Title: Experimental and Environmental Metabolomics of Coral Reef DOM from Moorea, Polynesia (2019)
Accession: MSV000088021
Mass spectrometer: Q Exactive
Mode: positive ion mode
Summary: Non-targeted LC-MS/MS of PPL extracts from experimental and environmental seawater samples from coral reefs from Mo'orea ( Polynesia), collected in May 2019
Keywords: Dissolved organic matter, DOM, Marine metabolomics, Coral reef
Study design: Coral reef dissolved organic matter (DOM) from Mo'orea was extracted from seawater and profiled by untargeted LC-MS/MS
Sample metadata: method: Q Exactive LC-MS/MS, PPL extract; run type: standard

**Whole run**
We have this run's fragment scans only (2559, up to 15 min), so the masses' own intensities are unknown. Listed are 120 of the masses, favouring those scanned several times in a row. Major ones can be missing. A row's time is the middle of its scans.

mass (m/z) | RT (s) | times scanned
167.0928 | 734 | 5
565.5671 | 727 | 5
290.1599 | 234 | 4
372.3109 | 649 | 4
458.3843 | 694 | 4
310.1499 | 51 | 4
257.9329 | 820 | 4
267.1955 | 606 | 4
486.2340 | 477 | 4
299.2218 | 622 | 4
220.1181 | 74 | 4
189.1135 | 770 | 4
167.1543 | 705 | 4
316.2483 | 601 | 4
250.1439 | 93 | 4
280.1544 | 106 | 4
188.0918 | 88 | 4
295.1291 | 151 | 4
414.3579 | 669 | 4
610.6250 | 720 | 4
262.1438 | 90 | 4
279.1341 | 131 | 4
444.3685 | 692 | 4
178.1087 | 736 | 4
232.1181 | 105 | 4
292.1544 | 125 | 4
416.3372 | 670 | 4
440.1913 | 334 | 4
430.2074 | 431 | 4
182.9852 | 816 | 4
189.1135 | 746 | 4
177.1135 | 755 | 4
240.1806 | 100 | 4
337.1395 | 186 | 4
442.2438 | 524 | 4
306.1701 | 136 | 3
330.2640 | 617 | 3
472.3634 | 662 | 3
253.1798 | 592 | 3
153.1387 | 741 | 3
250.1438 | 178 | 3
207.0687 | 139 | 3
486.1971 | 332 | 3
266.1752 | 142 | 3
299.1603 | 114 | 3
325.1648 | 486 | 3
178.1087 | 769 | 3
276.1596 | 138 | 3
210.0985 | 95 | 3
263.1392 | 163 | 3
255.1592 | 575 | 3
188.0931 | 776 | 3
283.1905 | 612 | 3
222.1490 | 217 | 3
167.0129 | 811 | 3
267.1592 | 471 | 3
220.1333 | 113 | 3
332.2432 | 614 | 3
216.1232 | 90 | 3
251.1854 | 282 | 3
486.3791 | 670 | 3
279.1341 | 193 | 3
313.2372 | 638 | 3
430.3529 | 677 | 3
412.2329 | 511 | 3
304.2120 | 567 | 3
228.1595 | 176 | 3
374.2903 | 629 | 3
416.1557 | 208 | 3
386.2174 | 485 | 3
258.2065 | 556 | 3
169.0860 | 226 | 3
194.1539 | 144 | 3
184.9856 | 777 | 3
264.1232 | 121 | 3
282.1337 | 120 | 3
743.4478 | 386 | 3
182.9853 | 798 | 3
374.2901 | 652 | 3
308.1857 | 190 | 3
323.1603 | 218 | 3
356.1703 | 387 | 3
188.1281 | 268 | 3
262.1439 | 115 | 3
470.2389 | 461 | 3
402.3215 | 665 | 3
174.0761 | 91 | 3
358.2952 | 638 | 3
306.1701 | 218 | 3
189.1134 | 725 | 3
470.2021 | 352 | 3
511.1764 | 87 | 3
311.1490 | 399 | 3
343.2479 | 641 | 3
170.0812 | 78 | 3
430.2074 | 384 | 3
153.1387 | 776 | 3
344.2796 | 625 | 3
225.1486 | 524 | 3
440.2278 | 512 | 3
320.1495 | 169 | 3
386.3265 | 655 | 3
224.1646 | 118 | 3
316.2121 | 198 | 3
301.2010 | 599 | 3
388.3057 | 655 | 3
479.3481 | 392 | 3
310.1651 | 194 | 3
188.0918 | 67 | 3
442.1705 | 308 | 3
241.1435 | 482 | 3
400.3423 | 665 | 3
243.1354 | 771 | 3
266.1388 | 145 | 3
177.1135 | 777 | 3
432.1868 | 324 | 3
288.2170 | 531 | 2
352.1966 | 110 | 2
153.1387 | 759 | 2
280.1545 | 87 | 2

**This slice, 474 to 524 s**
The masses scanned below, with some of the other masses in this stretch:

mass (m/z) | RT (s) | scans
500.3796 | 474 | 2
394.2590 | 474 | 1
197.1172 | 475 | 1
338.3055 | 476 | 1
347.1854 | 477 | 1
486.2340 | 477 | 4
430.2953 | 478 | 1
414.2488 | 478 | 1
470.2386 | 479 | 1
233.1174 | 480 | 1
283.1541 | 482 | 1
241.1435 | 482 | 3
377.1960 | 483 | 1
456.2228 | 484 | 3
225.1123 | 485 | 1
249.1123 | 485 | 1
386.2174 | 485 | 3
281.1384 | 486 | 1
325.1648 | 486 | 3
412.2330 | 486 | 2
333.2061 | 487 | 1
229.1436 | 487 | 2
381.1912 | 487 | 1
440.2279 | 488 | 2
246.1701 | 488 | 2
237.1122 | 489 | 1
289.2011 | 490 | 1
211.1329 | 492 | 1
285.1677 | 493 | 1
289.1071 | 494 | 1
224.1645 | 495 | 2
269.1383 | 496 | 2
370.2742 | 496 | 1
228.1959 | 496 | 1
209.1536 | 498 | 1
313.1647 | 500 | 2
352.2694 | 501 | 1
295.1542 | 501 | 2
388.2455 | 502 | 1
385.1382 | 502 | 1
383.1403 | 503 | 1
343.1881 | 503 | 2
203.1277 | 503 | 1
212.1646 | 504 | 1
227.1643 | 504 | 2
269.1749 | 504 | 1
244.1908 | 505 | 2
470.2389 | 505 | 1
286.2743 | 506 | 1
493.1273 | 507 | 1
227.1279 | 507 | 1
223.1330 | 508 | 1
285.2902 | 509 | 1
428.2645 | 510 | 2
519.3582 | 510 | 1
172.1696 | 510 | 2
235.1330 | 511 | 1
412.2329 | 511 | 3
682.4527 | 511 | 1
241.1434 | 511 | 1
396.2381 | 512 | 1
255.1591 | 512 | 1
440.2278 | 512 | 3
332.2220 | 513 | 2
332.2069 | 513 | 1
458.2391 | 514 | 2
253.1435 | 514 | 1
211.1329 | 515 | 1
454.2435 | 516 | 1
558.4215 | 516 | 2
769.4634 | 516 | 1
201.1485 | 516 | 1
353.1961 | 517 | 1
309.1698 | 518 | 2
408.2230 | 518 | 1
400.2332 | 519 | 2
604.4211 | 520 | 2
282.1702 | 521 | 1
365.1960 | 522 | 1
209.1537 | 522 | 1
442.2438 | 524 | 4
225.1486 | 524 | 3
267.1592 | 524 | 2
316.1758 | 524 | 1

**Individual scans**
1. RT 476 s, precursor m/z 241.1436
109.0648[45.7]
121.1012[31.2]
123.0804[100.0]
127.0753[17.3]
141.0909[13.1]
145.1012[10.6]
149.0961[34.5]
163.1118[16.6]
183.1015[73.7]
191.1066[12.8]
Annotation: Ion formula C13H21O4+; adduct and structure open.
Annotated peaks:
109.0648 C7H9O+
121.1012 C9H13+
123.0804 C8H11O+
127.0753 C7H11O2+
141.0909 C8H13O2+
145.1012 C11H13+
149.0961 C10H13O+
163.1118 C11H15O+
183.1015 C10H15O3+
191.1066 C12H15O2+

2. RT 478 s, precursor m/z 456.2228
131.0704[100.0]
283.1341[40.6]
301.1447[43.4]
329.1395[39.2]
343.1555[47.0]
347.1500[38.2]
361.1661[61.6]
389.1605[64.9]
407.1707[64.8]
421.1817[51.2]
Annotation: Likely formula C22H30O9 ([M+NH4]+, ion C22H34NO9+).
Annotated peaks:
131.0704 C6H11O3+
329.1395 C19H21O5+
347.1500 C19H23O6+
389.1605 C21H25O7+
407.1707 C21H27O8+

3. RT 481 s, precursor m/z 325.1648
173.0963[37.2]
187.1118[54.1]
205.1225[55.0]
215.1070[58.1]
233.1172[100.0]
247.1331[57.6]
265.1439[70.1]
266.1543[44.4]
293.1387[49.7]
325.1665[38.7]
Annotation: Likely formula C17H24O6 ([M+H]+, ion C17H25O6+).
Annotated peaks:
173.0963 C12H13O+
187.1118 C13H15O+
205.1225 C13H17O2+
215.1070 C14H15O2+
233.1172 C14H17O3+
247.1331 C15H19O3+
265.1439 C15H21O4+
293.1387 C16H21O5+
325.1665 C17H25O6+ precursor

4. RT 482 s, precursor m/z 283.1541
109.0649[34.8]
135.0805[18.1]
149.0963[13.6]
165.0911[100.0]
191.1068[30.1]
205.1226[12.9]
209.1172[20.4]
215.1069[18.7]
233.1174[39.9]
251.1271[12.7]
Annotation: Ion formula C15H23O5+; adduct and structure open.
Annotated peaks:
109.0649 C7H9O+
135.0805 C9H11O+
149.0963 C10H13O+
165.0911 C10H13O2+
191.1068 C12H15O2+
205.1226 C13H17O2+
209.1172 C12H17O3+
215.1069 C14H15O2+
233.1174 C14H17O3+
251.1271 C14H19O4+

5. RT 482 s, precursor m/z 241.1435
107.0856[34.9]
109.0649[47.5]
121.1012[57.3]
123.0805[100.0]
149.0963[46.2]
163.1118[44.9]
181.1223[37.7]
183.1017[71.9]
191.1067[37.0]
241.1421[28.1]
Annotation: Ion formula C13H21O4+; adduct and structure open.
Annotated peaks:
107.0856 C8H11+
109.0649 C7H9O+
121.1012 C9H13+
123.0805 C8H11O+
149.0963 C10H13O+
163.1118 C11H15O+
181.1223 C11H17O2+
183.1017 C10H15O3+
191.1067 C12H15O2+
241.1421 C13H21O4+ precursor

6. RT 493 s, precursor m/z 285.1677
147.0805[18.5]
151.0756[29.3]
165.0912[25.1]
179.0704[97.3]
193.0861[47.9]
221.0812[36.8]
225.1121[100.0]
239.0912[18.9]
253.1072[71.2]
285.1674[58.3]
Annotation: No formula scored well. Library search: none.

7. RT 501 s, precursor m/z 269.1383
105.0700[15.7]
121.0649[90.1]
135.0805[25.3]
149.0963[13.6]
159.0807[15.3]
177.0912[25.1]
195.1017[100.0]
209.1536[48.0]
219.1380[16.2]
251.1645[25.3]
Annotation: Likely formula C14H20O5 ([M+H]+, ion C14H21O5+).
Annotated peaks:
105.0700 C8H9+
121.0649 C8H9O+
135.0805 C9H11O+
149.0963 C10H13O+
159.0807 C11H11O+
177.0912 C11H13O2+
195.1017 C11H15O3+

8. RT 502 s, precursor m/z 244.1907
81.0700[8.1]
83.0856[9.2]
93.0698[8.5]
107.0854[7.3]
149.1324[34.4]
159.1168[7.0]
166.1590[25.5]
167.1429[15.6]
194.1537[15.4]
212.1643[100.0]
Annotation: Likely formula C13H25NO3 ([M+H]+, ion C13H26NO3+). Likely class: Fatty Acyls.
Annotated peaks:
81.0700 C6H9+
83.0856 C6H11+
93.0698 C7H9+
107.0854 C8H11+
149.1324 C11H17+
159.1168 C12H15+
166.1590 C11H20N+
167.1429 C11H19O+
194.1537 C12H20NO+
212.1643 C12H22NO2+

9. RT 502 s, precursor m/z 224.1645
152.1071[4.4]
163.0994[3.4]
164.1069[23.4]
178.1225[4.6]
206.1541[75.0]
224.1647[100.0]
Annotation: Ion formula C13H22NO2+; adduct and structure open.
Annotated peaks:
152.1071 C9H14NO+
164.1069 C10H14NO+
178.1225 C11H16NO+
206.1541 C13H20NO+
224.1647 C13H22NO2+ precursor

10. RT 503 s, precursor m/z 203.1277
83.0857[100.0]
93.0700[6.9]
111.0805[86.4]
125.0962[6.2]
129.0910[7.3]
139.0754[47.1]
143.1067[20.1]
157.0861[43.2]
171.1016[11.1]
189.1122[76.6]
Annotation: Likely formula C10H18O4 ([M+H]+, ion C10H19O4+). Likely class: Fatty Acyls.
Annotated peaks:
83.0857 C6H11+
93.0700 C7H9+
111.0805 C7H11O+
125.0962 C8H13O+
129.0910 C7H13O2+
139.0754 C8H11O2+
143.1067 C8H15O2+
157.0861 C8H13O3+
171.1016 C9H15O3+
189.1122 C9H17O4+
Possible structures for C10H18O4 [M+H]+ (probability):
0.18 8-ethoxy-8-oxooctanoic acid, CCOC(=O)CCCCCCC(=O)O
0.13 Dimethyl suberate, COC(=O)CCCCCCC(=O)OC
0.09 Sebacic acid, O=C(O)CCCCCCCCC(=O)O
0.08 COC(=O)CCCCCCCC(=O)O
0.52 none of these

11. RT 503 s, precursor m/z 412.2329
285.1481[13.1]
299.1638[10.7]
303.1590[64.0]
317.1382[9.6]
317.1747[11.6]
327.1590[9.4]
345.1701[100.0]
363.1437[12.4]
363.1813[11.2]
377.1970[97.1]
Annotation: Likely formula C21H30O7 ([M+NH4]+, ion C21H34NO7+).
Annotated peaks:
285.1481 C18H21O3+
299.1638 C19H23O3+
303.1590 C18H23O4+
317.1382 C18H21O5+
317.1747 C19H25O4+
327.1590 C20H23O4+
345.1701 C20H25O5+
363.1813 C20H27O6+
377.1970 C21H29O6+

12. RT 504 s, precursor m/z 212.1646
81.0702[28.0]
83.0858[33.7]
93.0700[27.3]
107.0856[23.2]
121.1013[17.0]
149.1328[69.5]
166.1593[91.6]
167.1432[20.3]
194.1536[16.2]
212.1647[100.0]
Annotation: Ion formula C12H22NO2+; adduct and structure open.
Annotated peaks:
81.0702 C6H9+
83.0858 C6H11+
93.0700 C7H9+
107.0856 C8H11+
121.1013 C9H13+
149.1328 C11H17+
166.1593 C11H20N+
167.1432 C11H19O+
194.1536 C12H20NO+
212.1647 C12H22NO2+ precursor

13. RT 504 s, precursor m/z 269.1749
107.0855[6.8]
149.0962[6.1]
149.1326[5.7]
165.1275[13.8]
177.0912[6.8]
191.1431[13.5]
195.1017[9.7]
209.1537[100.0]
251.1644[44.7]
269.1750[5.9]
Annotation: Likely formula C15H24O4 ([M+H]+, ion C15H25O4+).
Annotated peaks:
107.0855 C8H11+
149.0962 C10H13O+
149.1326 C11H17+
165.1275 C11H17O+
191.1431 C13H19O+
195.1017 C11H15O3+
209.1537 C13H21O2+
251.1644 C15H23O3+
269.1750 C15H25O4+ precursor

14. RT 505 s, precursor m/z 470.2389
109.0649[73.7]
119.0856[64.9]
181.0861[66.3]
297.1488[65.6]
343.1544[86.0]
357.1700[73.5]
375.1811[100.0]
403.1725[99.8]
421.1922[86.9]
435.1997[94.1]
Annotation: Likely formula C23H32O9 ([M+NH4]+, ion C23H36NO9+).
Annotated peaks:
109.0649 C7H9O+
119.0856 C9H11+
181.0861 C10H13O3+
343.1544 C20H23O5+
357.1700 C21H25O5+
375.1811 C21H27O6+

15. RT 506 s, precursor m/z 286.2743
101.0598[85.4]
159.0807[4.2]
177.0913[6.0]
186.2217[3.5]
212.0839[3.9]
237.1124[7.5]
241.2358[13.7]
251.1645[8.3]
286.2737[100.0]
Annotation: Ion formula C17H36NO2+; adduct and structure open. This scan alone may not settle the call.
Annotated peaks:
101.0598 C5H9O2+
186.2217 C12H28N+
286.2737 C17H36NO2+ precursor

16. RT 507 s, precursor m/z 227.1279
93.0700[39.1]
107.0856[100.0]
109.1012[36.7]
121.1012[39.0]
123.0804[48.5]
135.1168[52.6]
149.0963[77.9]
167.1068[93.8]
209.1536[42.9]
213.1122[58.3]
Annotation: Likely formula C12H18O4 ([M+H]+, ion C12H19O4+).
Annotated peaks:
93.0700 C7H9+
107.0856 C8H11+
109.1012 C8H13+
121.1012 C9H13+
123.0804 C8H11O+
135.1168 C10H15+
149.0963 C10H13O+
167.1068 C10H15O2+
213.1122 C11H17O4+

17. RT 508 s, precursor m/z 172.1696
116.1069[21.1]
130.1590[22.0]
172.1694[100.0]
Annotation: Likely formula C10H21NO ([M+H]+, ion C10H22NO+).
Annotated peaks:
116.1069 C6H14NO+
130.1590 C8H20N+
172.1694 C10H22NO+ precursor
Possible structures for C10H21NO [M+H]+ (probability):
0.39 N,N-Dibutylacetamide, CCCCN(CCCC)C(C)=O
0.61 none of these

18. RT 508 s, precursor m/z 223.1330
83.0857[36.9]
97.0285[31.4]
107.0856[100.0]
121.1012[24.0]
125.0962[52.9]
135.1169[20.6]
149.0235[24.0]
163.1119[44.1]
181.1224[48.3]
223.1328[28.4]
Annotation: Ion formula C13H19O3+; adduct and structure open.
Annotated peaks:
83.0857 C6H11+
97.0285 C5H5O2+
107.0856 C8H11+
121.1012 C9H13+
125.0962 C8H13O+
135.1169 C10H15+
163.1119 C11H15O+
181.1224 C11H17O2+
223.1328 C13H19O3+ precursor

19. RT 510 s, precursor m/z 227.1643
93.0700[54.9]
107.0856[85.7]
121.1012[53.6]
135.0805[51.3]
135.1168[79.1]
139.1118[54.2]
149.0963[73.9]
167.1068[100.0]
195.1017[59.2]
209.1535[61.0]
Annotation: Comes out with scan 8, and together they fit one molecule, C13H25NO3, as [M+H]+ there and [M+H-NH3]+ here. That would make the ion C13H23O3+.
Annotated peaks:
93.0700 C7H9+
107.0856 C8H11+
121.1012 C9H13+
135.1168 C10H15+
139.1118 C9H15O+
149.0963 C10H13O+
167.1068 C10H15O2+
209.1535 C13H21O2+

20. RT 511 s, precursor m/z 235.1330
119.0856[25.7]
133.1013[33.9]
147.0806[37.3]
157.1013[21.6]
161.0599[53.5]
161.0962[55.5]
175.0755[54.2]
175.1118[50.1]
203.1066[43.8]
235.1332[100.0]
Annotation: Ion formula C14H19O3+; adduct and structure open.
Annotated peaks:
119.0856 C9H11+
133.1013 C10H13+
147.0806 C10H11O+
157.1013 C12H13+
161.0599 C10H9O2+
161.0962 C11H13O+
175.0755 C11H11O2+
175.1118 C12H15O+
203.1066 C13H15O2+
235.1332 C14H19O3+ precursor

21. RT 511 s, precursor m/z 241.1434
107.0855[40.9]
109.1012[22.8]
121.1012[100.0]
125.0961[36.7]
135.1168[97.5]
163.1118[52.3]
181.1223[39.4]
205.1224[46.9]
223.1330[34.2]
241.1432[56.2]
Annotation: Likely formula C13H20O4 ([M+H]+, ion C13H21O4+).
Annotated peaks:
107.0855 C8H11+
109.1012 C8H13+
121.1012 C9H13+
125.0961 C8H13O+
135.1168 C10H15+
163.1118 C11H15O+
181.1223 C11H17O2+
205.1224 C13H17O2+
223.1330 C13H19O3+
241.1432 C13H21O4+ precursor

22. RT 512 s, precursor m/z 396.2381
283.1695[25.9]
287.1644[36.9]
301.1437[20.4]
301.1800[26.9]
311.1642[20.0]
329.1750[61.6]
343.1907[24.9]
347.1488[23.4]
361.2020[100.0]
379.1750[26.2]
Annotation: Likely formula C21H30O6 ([M+NH4]+, ion C21H34NO6+).
Annotated peaks:
283.1695 C19H23O2+
287.1644 C18H23O3+
301.1437 C18H21O4+
301.1800 C19H25O3+
311.1642 C20H23O3+
329.1750 C20H25O4+
343.1907 C21H27O4+
361.2020 C21H29O5+

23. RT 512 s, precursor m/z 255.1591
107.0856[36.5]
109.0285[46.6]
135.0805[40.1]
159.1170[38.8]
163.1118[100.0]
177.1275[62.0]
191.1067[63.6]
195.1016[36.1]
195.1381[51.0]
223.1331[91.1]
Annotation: Likely formula C14H22O4 ([M+H]+, ion C14H23O4+).
Annotated peaks:
107.0856 C8H11+
109.0285 C6H5O2+
135.0805 C9H11O+
159.1170 C12H15+
163.1118 C11H15O+
177.1275 C12H17O+
191.1067 C12H15O2+
195.1016 C11H15O3+
195.1381 C12H19O2+
223.1331 C13H19O3+

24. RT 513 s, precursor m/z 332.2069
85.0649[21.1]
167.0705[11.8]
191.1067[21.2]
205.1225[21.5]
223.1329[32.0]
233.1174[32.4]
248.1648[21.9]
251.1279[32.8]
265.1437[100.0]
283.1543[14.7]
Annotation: Ion formula C16H30NO6+; adduct and structure open.
Annotated peaks:
85.0649 C5H9O+
167.0705 C9H11O3+
205.1225 C13H17O2+
223.1329 C13H19O3+
233.1174 C14H17O3+
248.1648 C15H22NO2+
251.1279 C14H19O4+
265.1437 C15H21O4+
283.1543 C15H23O5+

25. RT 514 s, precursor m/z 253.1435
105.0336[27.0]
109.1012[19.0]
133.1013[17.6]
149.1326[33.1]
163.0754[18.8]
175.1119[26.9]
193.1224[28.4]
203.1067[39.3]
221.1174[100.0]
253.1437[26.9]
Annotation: Ion formula C14H21O4+; adduct and structure open.
Annotated peaks:
105.0336 C7H5O+
109.1012 C8H13+
133.1013 C10H13+
149.1326 C11H17+
163.0754 C10H11O2+
175.1119 C12H15O+
193.1224 C12H17O2+
203.1067 C13H15O2+
221.1174 C13H17O3+
253.1437 C14H21O4+ precursor

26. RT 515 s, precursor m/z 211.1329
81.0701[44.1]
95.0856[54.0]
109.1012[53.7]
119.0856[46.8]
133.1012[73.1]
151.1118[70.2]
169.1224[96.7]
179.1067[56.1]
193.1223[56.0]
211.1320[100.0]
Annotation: Ion formula C12H19O3+; adduct and structure open.
Annotated peaks:
81.0701 C6H9+
95.0856 C7H11+
109.1012 C8H13+
119.0856 C9H11+
133.1012 C10H13+
151.1118 C10H15O+
169.1224 C10H17O2+
179.1067 C11H15O2+
193.1223 C12H17O2+
211.1320 C12H19O3+ precursor

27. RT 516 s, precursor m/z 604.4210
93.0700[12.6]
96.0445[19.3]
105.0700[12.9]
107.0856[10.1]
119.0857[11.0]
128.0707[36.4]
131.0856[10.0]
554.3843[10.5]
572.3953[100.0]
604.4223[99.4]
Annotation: Ion formula C35H58NO7+; adduct and structure open.
Annotated peaks:
93.0700 C7H9+
96.0445 C5H6NO+
105.0700 C8H9+
107.0856 C8H11+
119.0857 C9H11+
128.0707 C6H10NO2+
131.0856 C10H11+
554.3843 C34H52NO5+
572.3953 C34H54NO6+
604.4223 C35H58NO7+ precursor

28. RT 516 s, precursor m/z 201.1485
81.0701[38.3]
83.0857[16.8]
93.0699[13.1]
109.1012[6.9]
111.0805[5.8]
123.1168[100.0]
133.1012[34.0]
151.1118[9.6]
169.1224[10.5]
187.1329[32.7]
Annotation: Ion formula C11H21O3+; adduct and structure open.
Annotated peaks:
81.0701 C6H9+
83.0857 C6H11+
93.0699 C7H9+
109.1012 C8H13+
111.0805 C7H11O+
123.1168 C9H15+
133.1012 C10H13+
151.1118 C10H15O+
169.1224 C10H17O2+
187.1329 C10H19O3+

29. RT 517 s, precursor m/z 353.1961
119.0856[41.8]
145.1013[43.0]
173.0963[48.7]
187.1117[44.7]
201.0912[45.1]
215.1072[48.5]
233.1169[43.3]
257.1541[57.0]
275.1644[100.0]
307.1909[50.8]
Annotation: Likely formula C19H28O6 ([M+H]+, ion C19H29O6+).
Annotated peaks:
119.0856 C9H11+
145.1013 C11H13+
173.0963 C12H13O+
187.1117 C13H15O+
233.1169 C14H17O3+
257.1541 C17H21O2+
275.1644 C17H23O3+
307.1909 C18H27O4+

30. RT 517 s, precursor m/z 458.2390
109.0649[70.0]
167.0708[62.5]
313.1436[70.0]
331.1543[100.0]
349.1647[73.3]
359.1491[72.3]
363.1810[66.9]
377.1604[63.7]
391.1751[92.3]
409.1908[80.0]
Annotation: Likely formula C22H32O9 ([M+NH4]+, ion C22H36NO9+).
Annotated peaks:
109.0649 C7H9O+
167.0708 C9H11O3+
313.1436 C19H21O4+
331.1543 C19H23O5+
349.1647 C19H25O6+
359.1491 C20H23O6+
363.1810 C20H27O6+
377.1604 C20H25O7+
391.1751 C21H27O7+

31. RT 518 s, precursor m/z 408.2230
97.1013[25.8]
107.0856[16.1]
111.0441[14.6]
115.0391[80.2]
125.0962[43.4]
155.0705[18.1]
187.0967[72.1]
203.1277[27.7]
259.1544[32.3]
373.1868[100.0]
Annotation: Likely formula C18H30O9 ([M+NH4]+, ion C18H34NO9+).
Annotated peaks:
97.1013 C7H13+
107.0856 C8H11+
111.0441 C6H7O2+
115.0391 C5H7O3+
125.0962 C8H13O+
155.0705 C8H11O3+
187.0967 C9H15O4+
203.1277 C10H19O4+
259.1544 C13H23O5+
373.1868 C18H29O8+

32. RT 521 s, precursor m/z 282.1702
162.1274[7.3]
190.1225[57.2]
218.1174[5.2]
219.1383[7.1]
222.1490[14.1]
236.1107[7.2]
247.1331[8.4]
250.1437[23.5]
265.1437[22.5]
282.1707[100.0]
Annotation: Ion formula C15H24NO4+; adduct and structure open.
Annotated peaks:
162.1274 C11H16N+
190.1225 C12H16NO+
218.1174 C13H16NO2+
219.1383 C14H19O2+
222.1490 C13H20NO2+
247.1331 C15H19O3+
250.1437 C14H20NO3+
265.1437 C15H21O4+
282.1707 C15H24NO4+ precursor

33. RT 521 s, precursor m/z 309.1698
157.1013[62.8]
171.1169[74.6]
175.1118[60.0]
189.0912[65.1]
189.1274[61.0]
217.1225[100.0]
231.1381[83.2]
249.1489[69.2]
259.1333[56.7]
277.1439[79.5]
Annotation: Ion formula C17H25O5+; adduct and structure open.
Annotated peaks:
157.1013 C12H13+
171.1169 C13H15+
175.1118 C12H15O+
189.0912 C12H13O2+
189.1274 C13H17O+
217.1225 C14H17O2+
231.1381 C15H19O2+
249.1489 C15H21O3+
259.1333 C16H19O3+
277.1439 C16H21O4+

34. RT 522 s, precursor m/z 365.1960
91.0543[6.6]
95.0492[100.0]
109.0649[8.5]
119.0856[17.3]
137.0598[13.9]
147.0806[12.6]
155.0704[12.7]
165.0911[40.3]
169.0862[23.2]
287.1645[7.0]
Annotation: Ion formula C20H29O6+; adduct and structure open.
Annotated peaks:
91.0543 C7H7+
95.0492 C6H7O+
109.0649 C7H9O+
119.0856 C9H11+
137.0598 C8H9O2+
147.0806 C10H11O+
155.0704 C8H11O3+
165.0911 C10H13O2+
169.0862 C9H13O3+
287.1645 C18H23O3+

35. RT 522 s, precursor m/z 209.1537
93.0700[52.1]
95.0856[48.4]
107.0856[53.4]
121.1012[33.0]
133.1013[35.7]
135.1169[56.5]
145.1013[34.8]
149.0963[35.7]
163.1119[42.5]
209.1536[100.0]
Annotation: Ion formula C13H21O2+; adduct and structure open.
Annotated peaks:
93.0700 C7H9+
95.0856 C7H11+
107.0856 C8H11+
121.1012 C9H13+
133.1013 C10H13+
135.1169 C10H15+
145.1013 C11H13+
149.0963 C10H13O+
163.1119 C11H15O+
209.1536 C13H21O2+ precursor

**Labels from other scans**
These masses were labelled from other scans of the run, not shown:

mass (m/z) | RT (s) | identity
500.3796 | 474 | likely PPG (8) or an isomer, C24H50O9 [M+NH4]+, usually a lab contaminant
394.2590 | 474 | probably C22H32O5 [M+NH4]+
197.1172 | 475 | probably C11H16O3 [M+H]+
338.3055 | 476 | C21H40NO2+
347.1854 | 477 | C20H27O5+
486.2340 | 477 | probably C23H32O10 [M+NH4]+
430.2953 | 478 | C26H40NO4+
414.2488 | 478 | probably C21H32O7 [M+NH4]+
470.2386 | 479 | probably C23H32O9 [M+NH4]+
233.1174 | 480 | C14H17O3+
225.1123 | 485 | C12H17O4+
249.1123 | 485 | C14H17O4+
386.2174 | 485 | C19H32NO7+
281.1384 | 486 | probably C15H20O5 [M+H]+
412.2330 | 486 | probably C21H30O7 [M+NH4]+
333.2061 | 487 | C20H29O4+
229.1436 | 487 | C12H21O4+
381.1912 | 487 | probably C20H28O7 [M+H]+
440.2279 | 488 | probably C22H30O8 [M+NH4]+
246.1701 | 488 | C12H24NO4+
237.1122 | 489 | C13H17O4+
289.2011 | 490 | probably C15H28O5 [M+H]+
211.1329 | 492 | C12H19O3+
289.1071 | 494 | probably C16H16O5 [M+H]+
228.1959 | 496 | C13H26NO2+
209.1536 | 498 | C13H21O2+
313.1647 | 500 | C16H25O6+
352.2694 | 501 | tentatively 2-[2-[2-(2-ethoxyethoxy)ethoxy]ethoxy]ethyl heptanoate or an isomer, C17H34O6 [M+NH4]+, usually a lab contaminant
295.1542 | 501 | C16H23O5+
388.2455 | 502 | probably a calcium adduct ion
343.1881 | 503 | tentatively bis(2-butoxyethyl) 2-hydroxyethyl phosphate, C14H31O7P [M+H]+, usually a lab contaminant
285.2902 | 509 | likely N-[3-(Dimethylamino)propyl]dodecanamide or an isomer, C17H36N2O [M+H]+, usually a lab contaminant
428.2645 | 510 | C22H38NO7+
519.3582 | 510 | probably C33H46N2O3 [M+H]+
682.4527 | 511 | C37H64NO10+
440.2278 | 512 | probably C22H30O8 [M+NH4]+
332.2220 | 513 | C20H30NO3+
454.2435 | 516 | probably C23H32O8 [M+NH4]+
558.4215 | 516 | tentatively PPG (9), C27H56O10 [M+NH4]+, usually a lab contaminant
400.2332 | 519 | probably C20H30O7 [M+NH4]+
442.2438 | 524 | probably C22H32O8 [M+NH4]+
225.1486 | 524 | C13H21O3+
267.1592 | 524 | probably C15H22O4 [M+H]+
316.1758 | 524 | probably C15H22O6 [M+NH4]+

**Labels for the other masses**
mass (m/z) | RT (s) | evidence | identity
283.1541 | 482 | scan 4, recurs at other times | C15H23O5+ (perhaps background, or a peak's tail)
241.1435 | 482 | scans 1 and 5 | C13H21O4+
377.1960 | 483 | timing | probably [M+H-H2O]+ of the molecule that gives 412.2330 (C21H30O7)
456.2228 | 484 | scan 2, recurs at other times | probably C22H30O9 [M+NH4]+ (perhaps background, or a peak's tail)
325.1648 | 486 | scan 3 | probably C17H24O6 [M+H]+
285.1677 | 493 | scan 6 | unknown
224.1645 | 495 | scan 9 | C13H22NO2+
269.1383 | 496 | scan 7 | probably C14H20O5 [M+H]+
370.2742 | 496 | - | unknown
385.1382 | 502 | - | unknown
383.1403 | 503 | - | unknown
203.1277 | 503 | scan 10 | probably C10H18O4 [M+H]+
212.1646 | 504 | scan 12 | C12H22NO2+
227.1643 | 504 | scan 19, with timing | probably [M+H-NH3]+ of the molecule that gives 244.1908 (C13H25NO3)
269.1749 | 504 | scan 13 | probably C15H24O4 [M+H]+
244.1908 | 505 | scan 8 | probably C13H25NO3 [M+H]+
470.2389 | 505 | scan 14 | probably C23H32O9 [M+NH4]+
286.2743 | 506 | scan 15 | probably C17H36NO2+
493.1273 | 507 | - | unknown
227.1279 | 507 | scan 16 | probably C12H18O4 [M+H]+
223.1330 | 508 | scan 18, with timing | probably [M+H-H2O]+ of the molecule that gives 241.1434 (C13H20O4)
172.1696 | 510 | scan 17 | probably C10H21NO [M+H]+
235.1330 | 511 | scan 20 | C14H19O3+
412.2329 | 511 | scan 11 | probably C21H30O7 [M+NH4]+
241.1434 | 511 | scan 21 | probably C13H20O4 [M+H]+
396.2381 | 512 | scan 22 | probably C21H30O6 [M+NH4]+
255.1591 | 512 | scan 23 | probably C14H22O4 [M+H]+
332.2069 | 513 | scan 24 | C16H30NO6+
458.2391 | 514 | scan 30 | probably C22H32O9 [M+NH4]+
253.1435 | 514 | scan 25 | C14H21O4+
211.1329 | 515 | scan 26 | C12H19O3+
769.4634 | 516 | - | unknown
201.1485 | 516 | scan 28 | C11H21O3+
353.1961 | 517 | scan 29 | probably C19H28O6 [M+H]+
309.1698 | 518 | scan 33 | C17H25O5+
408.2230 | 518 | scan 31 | probably C18H30O9 [M+NH4]+
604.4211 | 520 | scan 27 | C35H58NO7+
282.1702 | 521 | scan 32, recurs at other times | C15H24NO4+ (perhaps background, or a peak's tail)
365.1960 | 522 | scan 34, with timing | probably [M+H-H2O]+ of the molecule that gives 400.2332 (C20H30O7)
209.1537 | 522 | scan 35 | C13H21O2+

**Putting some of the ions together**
- At 486 s, 2 masses probably come from one molecule, C21H30O7: 412.2330 [M+NH4]+ and 377.1960 [M+H-H2O]+.
- At 505 s, 2 masses probably come from one molecule, C13H25NO3: 244.1908 [M+H]+ and 227.1643 [M+H-NH3]+.
- At 511 s, 2 masses probably come from one molecule, C13H20O4: 241.1434 [M+H]+ and 223.1330 [M+H-H2O]+.
- At 519 s, 2 masses probably come from one molecule, C20H30O7: 400.2332 [M+NH4]+ and 365.1960 [M+H-H2O]+.